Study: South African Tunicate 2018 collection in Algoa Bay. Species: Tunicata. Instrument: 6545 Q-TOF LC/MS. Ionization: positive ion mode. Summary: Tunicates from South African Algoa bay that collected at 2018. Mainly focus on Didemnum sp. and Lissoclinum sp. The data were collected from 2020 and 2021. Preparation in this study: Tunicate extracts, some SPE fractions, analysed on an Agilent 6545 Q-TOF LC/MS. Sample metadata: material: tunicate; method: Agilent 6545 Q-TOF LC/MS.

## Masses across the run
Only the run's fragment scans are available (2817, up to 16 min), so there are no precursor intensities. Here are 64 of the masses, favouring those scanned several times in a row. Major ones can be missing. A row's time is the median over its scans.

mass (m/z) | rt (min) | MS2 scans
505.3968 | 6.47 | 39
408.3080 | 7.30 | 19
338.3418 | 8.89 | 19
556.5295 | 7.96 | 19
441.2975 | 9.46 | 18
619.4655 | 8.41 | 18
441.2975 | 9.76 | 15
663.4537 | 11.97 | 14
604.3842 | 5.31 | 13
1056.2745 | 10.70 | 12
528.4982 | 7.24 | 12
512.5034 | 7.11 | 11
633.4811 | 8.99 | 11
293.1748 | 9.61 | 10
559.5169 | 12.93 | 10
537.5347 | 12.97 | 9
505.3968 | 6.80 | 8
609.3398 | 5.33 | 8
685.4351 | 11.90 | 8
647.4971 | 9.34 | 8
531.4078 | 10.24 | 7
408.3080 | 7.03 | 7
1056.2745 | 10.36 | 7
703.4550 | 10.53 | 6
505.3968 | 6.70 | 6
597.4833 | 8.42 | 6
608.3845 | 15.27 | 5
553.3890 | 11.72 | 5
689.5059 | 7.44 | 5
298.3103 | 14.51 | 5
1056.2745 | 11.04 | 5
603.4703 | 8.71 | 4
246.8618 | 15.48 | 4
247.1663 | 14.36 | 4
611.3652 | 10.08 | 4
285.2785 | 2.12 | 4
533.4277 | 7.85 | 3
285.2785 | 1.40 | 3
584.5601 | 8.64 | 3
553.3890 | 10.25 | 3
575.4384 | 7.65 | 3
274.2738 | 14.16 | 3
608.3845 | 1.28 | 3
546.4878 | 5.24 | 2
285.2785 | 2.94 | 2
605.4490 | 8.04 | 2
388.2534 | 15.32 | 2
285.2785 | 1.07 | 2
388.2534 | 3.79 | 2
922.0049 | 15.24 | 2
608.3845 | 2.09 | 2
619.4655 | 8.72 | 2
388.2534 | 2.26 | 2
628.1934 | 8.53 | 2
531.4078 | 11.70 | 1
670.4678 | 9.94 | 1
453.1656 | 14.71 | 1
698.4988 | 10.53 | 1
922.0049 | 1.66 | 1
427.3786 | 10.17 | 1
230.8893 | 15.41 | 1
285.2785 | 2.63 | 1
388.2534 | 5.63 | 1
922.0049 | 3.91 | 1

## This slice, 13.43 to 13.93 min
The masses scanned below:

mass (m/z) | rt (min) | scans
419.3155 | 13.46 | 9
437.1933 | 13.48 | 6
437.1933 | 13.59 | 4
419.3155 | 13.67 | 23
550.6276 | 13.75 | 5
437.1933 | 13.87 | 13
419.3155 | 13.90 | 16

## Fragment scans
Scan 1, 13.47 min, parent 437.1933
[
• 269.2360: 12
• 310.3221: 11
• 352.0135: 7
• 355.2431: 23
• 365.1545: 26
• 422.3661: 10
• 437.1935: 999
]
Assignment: Tentative composition C24H30NaO6+. A better scan would help confirm this.

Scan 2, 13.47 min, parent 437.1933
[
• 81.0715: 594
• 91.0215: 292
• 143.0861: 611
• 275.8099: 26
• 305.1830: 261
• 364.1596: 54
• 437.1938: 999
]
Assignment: Tentative composition C24H30NaO6+. A better scan would help confirm this.

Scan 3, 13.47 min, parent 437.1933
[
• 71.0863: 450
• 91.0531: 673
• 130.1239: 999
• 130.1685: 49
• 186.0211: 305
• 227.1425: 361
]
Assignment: Tentative composition C24H30NaO6+. A better scan would help confirm this.

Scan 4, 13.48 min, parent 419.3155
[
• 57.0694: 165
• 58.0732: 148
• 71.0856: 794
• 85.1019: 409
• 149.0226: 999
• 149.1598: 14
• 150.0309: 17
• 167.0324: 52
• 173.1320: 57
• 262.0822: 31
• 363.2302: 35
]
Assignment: Candidate ion formulas, none certain: C26H43O4+ 0.89. The first would be C26H42O4 as [M+H]+. If C26H43O4+: peaks explained: 173.1320 C13H17+, 149.0226 C8H5O3+, 85.1019 C6H13+, 71.0856 C5H11+, 57.0694 C4H9+. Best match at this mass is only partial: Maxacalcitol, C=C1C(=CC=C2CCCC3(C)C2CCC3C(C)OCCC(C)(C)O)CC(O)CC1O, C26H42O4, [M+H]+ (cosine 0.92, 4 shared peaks).

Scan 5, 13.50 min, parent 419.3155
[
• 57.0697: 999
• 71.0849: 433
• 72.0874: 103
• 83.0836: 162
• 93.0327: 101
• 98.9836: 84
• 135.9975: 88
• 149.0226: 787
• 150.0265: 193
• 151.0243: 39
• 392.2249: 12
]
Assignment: Candidate ion formulas, none certain: C26H43O4+ 0.78. The first would be C26H42O4 as [M+H]+. If C26H43O4+: assigned ions: 149.0226 C8H5O3+, 93.0327 C6H5O+, 71.0849 C5H11+, 57.0697 C4H9+. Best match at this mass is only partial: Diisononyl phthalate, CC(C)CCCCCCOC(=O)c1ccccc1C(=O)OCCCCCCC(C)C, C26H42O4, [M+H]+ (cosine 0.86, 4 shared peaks).

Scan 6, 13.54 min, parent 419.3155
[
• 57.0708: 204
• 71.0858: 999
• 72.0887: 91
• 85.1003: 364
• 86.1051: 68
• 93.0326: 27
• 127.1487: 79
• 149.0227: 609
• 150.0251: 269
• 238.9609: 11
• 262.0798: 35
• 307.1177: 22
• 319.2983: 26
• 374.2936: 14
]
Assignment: Candidate ion formulas, none certain: C26H43O4+ 0.80. The first would be C26H42O4 as [M+H]+. If C26H43O4+: peaks explained: 149.0227 C8H5O3+, 127.1487 C9H19+, 85.1003 C6H13+, 71.0858 C5H11+, 57.0708 C4H9+. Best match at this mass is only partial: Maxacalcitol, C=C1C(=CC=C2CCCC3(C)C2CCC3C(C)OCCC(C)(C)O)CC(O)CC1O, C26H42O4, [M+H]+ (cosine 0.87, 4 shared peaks).

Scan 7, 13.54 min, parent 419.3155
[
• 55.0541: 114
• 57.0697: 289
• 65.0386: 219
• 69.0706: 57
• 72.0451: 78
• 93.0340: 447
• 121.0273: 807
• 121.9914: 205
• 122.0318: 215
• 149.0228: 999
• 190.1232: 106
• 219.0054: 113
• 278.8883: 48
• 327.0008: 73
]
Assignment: C26H43O4+; most likely C26H42O4 as [M+H]+. No structure assigned. A better scan would help confirm this.
Peak formulas, by exact mass: 149.0228 C8H5O3+; 121.0273 C7H5O2+; 93.0340 C6H5O+; 69.0706 C5H9+; 65.0386 C5H5+; 57.0697 C4H9+; 55.0541 C4H7+

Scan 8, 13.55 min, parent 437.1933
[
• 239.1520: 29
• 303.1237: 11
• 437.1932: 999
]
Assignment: Tentative composition C24H30NaO6+. A better scan would help confirm this.

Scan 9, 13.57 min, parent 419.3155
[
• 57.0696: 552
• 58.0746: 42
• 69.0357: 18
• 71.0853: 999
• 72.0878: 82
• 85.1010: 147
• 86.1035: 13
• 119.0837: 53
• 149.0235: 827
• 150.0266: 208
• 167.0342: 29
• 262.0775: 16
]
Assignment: Candidate ion formulas, none certain: C26H43O4+ 0.85. The first would be C26H42O4 as [M+H]+. If C26H43O4+: fragments: 149.0235 C8H5O3+, 85.1010 C6H13+, 71.0853 C5H11+, 57.0696 C4H9+. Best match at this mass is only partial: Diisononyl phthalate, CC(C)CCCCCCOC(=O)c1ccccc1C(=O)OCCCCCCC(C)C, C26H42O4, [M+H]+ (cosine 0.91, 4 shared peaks).

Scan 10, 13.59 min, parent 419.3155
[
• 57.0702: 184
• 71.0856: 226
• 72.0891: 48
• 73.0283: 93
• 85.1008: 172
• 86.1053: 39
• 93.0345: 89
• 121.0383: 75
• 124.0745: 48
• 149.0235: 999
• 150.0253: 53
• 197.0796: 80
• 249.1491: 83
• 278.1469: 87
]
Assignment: Candidate ion formulas, none certain: C26H43O4+ 0.84. The first would be C26H42O4 as [M+H]+. If C26H43O4+: peaks explained: 249.1491 C15H21O3+, 197.0796 C10H13O4+, 149.0235 C8H5O3+, 85.1008 C6H13+, 73.0283 C3H5O2+, 71.0856 C5H11+, 57.0702 C4H9+. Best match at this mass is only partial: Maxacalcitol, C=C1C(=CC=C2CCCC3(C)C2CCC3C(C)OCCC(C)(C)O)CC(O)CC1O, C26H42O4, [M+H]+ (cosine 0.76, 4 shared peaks).

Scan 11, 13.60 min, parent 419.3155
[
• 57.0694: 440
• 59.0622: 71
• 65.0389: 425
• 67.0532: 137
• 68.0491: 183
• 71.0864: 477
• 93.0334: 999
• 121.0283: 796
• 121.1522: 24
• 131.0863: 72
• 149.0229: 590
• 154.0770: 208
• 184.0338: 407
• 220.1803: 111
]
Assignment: [M+H]+ of C26H42O4; a weak lead is Diisononyl phthalate, CC(C)CCCCCCOC(=O)c1ccccc1C(=O)OCCCCCCC(C)C or something close to it. Class: Benzene and substituted derivatives.
Peak formulas, by exact mass: 154.0770 C12H10+•; 149.0229 C8H5O3+; 131.0863 C10H11+; 121.0283 C7H5O2+; 93.0334 C6H5O+; 71.0864 C5H11+; 65.0389 C5H5+; 57.0694 C4H9+

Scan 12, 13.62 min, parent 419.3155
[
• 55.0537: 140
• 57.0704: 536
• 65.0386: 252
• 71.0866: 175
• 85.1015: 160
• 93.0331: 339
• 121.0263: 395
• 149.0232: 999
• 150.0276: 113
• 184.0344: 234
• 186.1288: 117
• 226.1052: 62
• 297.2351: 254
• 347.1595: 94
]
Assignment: [M+H]+ of C26H42O4; a weak lead is Diisononyl phthalate, CC(C)CCCCCCOC(=O)c1ccccc1C(=O)OCCCCCCC(C)C or something close to it.
Peak formulas, by exact mass: 149.0232 C8H5O3+; 93.0331 C6H5O+; 85.1015 C6H13+; 65.0386 C5H5+; 57.0704 C4H9+; 55.0537 C4H7+

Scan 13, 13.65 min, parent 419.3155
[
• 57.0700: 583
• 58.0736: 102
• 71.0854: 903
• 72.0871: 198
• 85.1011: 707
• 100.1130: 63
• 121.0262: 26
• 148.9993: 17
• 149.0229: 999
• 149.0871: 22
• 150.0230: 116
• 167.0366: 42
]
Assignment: Candidate ion formulas, none certain: C26H43O4+ 0.75. The first would be C26H42O4 as [M+H]+. If C26H43O4+: peaks explained: 149.0229 C8H5O3+, 85.1011 C6H13+, 71.0854 C5H11+, 57.0700 C4H9+. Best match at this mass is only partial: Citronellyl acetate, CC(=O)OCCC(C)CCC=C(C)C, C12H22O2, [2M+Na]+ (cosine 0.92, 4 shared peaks).

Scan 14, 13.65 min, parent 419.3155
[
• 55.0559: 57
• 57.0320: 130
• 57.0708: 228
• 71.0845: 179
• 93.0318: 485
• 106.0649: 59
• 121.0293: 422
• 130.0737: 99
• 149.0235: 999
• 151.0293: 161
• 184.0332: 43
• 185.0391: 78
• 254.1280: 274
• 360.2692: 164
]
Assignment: [M+H]+ of C26H42O4; a weak lead is Diisononyl phthalate, CC(C)CCCCCCOC(=O)c1ccccc1C(=O)OCCCCCCC(C)C or something close to it.
Peak formulas, by exact mass: 149.0235 C8H5O3+; 121.0293 C7H5O2+; 71.0845 C5H11+; 57.0708 C4H9+
Candidates for C26H42O4 [M+H]+, with the chance of each: Diisononyl phthalate, CC(C)CCCCCCOC(=O)c1ccccc1C(=O)OCCCCCCC(C)C 17%; Octyl decyl phthalate, CCCCCCCCCCOC(=O)c1ccccc1C(=O)OCCCCCCCC 7%; CC(C)CCCCCCCCOC(=O)c1ccccc1C(=O)OCCCCC(C)C 5%; bis(4,6-dimethylheptyl) benzene-1,2-dicarboxylate, CC(C)CC(C)CCCOC(=O)c1ccccc1C(=O)OCCCC(C)CC(C)C 3%; CC(C)CCCCCCCOC(=O)c1ccccc1C(=O)OCCCCCC(C)C 3%; not listed 65%

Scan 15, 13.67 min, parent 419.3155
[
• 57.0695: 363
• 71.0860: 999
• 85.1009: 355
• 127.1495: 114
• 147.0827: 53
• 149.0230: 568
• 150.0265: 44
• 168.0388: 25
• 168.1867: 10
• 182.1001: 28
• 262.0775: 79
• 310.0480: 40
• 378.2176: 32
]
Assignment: Candidate ion formulas, none certain: C26H43O4+ 0.76. The first would be C26H42O4 as [M+H]+. If C26H43O4+: assigned product ions: 149.0230 C8H5O3+, 85.1009 C6H13+, 71.0860 C5H11+, 57.0695 C4H9+. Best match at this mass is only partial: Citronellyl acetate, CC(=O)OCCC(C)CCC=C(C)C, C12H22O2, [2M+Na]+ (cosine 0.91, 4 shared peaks).

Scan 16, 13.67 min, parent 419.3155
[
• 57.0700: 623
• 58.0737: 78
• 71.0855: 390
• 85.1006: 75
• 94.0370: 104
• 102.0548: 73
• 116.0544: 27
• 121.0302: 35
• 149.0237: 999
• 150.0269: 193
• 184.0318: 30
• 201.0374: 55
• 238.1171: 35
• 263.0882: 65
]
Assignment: [M+H]+ of C26H42O4; a weak lead is Diisononyl phthalate, CC(C)CCCCCCOC(=O)c1ccccc1C(=O)OCCCCCCC(C)C or something close to it. A better scan would help confirm this.
Peak formulas, by exact mass: 149.0237 C8H5O3+; 85.1006 C6H13+; 71.0855 C5H11+; 57.0700 C4H9+
Candidates for C26H42O4 [M+H]+, with the chance of each: Diisononyl phthalate, CC(C)CCCCCCOC(=O)c1ccccc1C(=O)OCCCCCCC(C)C 34%; Bis(3,5,5-trimethylhexyl) phthalate, CC(CCOC(=O)c1ccccc1C(=O)OCCC(C)CC(C)(C)C)CC(C)(C)C 8%; CC(C)CCCCCCCOC(=O)c1ccccc1C(=O)OCCCCCC(C)C 6%; Dinonyl phthalate, CCCCCCCCCOC(=O)c1ccccc1C(=O)OCCCCCCCCC 3%; bis(2,6-dimethylheptyl) benzene-1,2-dicarboxylate, CC(C)CCCC(C)COC(=O)c1ccccc1C(=O)OCC(C)CCCC(C)C 3%; not listed 46%

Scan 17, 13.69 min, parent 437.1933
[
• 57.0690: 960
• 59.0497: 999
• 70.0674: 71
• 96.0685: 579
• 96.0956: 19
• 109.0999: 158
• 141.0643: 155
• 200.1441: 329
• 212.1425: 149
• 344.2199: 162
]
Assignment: Tentatively Estriol triacetate, CC(=O)Oc1ccc2c(c1)CCC1C2CCC2(C)C1CC(OC(C)=O)C2OC(C)=O (C24H30O6, [M+Na]+). A better scan would help confirm this.
Peak formulas, by exact mass: 59.0497 C3H7O+; 57.0690 C4H9+
Candidates for C24H30O6 [M+Na]+, with the chance of each: Estriol triacetate, CC(=O)Oc1ccc2c(c1)CCC1C2CCC2(C)C1CC(OC(C)=O)C2OC(C)=O 65%; not listed 35%

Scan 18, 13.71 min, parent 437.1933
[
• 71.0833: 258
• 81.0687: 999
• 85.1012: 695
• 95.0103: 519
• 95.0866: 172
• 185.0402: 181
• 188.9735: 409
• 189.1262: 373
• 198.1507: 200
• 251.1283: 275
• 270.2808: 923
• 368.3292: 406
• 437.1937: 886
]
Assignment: Tentative composition C24H30NaO6+. A better scan would help confirm this.

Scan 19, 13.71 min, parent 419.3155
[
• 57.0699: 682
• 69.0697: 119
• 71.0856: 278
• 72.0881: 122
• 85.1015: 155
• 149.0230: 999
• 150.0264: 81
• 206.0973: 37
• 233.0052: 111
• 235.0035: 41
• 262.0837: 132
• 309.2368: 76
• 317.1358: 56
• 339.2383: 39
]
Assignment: Candidate ion formulas, none certain: C26H43O4+ 0.70. The first would be C26H42O4 as [M+H]+. If C26H43O4+: assigned ions: 149.0230 C8H5O3+, 85.1015 C6H13+, 71.0856 C5H11+, 69.0697 C5H9+, 57.0699 C4H9+. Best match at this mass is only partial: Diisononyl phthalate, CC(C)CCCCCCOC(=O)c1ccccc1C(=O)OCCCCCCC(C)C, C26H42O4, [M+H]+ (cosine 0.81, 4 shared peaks).

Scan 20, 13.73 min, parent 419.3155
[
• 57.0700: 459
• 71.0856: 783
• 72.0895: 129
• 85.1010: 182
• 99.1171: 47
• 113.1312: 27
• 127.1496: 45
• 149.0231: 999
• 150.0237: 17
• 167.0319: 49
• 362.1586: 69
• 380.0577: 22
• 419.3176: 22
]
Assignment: Candidate ion formulas, none certain: C26H43O4+ 0.78. The first would be C26H42O4 as [M+H]+. If C26H43O4+: peaks explained: 149.0231 C8H5O3+, 99.1171 C7H15+, 85.1010 C6H13+, 71.0856 C5H11+, 57.0700 C4H9+. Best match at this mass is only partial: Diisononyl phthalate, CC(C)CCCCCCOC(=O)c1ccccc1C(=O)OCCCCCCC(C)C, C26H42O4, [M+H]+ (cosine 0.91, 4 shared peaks). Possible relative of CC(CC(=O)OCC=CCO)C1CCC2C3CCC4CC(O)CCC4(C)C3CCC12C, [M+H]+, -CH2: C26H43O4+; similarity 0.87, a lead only.

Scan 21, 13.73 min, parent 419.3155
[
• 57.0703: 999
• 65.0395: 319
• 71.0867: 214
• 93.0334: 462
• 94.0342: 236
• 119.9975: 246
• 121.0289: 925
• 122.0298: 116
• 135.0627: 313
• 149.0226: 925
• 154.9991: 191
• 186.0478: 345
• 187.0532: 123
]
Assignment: [M+H]+ of C26H42O4; a weak lead is Diisononyl phthalate, CC(C)CCCCCCOC(=O)c1ccccc1C(=O)OCCCCCCC(C)C or something close to it. Class: Benzene and substituted derivatives.
Peak formulas, by exact mass: 149.0226 C8H5O3+; 121.0289 C7H5O2+; 93.0334 C6H5O+; 65.0395 C5H5+; 57.0703 C4H9+

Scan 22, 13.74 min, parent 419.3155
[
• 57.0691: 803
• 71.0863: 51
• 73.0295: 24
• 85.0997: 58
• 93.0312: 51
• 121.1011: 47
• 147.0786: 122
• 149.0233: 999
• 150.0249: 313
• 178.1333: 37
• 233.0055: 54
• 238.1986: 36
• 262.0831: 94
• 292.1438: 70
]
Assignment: Ion formula C26H43O4+; adduct and structure open. Class: Benzene and substituted derivatives. A better scan would help confirm this.
Peak formulas, by exact mass: 149.0233 C8H5O3+; 121.1011 C9H13+; 71.0863 C5H11+; 57.0691 C4H9+
Candidates for C26H42O4 [M+H]+, with the chance of each: Diisononyl phthalate, CC(C)CCCCCCOC(=O)c1ccccc1C(=O)OCCCCCCC(C)C 23%; Maxacalcitol, C=C1C(=CC=C2CCCC3(C)C2CCC3C(C)OCCC(C)(C)O)CC(O)CC1O 9%; not listed 68%

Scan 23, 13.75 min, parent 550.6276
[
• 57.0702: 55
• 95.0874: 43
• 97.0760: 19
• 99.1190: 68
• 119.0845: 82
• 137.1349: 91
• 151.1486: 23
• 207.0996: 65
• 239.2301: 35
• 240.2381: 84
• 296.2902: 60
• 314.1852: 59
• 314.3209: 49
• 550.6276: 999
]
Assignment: Ion formula C38H80N+; adduct and structure open. A better scan would help confirm this.

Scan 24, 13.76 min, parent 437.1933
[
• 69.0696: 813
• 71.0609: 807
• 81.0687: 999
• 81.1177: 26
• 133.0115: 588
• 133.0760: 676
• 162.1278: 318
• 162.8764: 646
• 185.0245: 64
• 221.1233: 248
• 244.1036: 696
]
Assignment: Tentative composition C24H30NaO6+. A better scan would help confirm this. Much of the strong signal is not assigned to this ion.

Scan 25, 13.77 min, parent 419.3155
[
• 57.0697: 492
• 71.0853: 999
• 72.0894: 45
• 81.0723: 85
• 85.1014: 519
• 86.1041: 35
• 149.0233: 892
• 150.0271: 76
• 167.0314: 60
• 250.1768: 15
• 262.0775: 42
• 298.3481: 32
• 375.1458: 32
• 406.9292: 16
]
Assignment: Candidate ion formulas, none certain: C26H43O4+ 0.76. The first would be C26H42O4 as [M+H]+. If C26H43O4+: peaks explained: 149.0233 C8H5O3+, 85.1014 C6H13+, 71.0853 C5H11+, 57.0697 C4H9+. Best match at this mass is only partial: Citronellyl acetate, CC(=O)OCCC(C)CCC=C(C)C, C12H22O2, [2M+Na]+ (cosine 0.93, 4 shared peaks).

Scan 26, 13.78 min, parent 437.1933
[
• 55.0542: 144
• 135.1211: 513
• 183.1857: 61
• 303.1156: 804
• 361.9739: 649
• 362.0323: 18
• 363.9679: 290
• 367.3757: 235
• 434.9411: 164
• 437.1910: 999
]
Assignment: Tentative composition C24H30NaO6+. A better scan would help confirm this.

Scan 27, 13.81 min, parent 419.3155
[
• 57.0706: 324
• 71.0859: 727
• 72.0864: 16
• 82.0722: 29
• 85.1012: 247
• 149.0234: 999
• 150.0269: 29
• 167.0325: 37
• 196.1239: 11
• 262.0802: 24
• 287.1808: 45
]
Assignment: Candidate ion formulas, none certain: C26H43O4+ 0.85. The first would be C26H42O4 as [M+H]+. If C26H43O4+: assigned ions: 149.0234 C8H5O3+, 85.1012 C6H13+, 71.0859 C5H11+, 57.0706 C4H9+. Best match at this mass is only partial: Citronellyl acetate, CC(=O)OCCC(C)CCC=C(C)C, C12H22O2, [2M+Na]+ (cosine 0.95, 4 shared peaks).

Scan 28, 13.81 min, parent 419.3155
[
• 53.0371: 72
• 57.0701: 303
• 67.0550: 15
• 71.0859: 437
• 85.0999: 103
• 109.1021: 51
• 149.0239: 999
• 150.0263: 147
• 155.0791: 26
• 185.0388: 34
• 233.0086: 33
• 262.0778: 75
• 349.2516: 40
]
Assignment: Candidate ion formulas, none certain: C26H43O4+ 0.79. The first would be C26H42O4 as [M+H]+. If C26H43O4+: fragment formulas: 349.2516 C25H33O+, 149.0239 C8H5O3+, 109.1021 C8H13+, 71.0859 C5H11+, 57.0701 C4H9+. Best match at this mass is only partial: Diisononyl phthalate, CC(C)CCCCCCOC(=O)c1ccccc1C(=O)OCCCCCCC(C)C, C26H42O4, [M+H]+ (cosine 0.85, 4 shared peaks).

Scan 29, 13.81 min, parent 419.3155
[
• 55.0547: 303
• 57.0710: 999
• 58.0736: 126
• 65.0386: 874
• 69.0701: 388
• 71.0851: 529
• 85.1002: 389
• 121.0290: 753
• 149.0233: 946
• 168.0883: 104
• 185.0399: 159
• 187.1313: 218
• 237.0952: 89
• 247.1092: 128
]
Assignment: [M+H]+ of C26H42O4; a weak lead is Diisononyl phthalate, CC(C)CCCCCCOC(=O)c1ccccc1C(=O)OCCCCCCC(C)C or something close to it.
Peak formulas, by exact mass: 149.0233 C8H5O3+; 121.0290 C7H5O2+; 85.1002 C6H13+; 71.0851 C5H11+; 69.0701 C5H9+; 65.0386 C5H5+; 55.0547 C4H7+

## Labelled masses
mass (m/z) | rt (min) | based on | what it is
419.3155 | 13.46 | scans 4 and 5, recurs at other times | unlabelled (perhaps background, or a peak's tail)
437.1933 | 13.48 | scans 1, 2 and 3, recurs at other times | tentatively C24H30NaO6+ (perhaps background, or a peak's tail)
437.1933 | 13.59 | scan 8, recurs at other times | tentatively C24H30NaO6+ (perhaps background, or a peak's tail)
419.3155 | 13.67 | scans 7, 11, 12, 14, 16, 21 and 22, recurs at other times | tentatively Diisononyl phthalate or an isomer, C26H42O4 [M+H]+, usually a lab contaminant (perhaps background, or a peak's tail)
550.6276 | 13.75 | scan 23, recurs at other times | probably C38H80N+ (perhaps background, or a peak's tail)
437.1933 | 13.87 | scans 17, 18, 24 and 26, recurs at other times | tentatively Estriol triacetate, C24H30O6 [M+Na]+ (perhaps background, or a peak's tail)
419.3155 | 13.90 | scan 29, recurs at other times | tentatively Diisononyl phthalate or an isomer, C26H42O4 [M+H]+, usually a lab contaminant (perhaps background, or a peak's tail)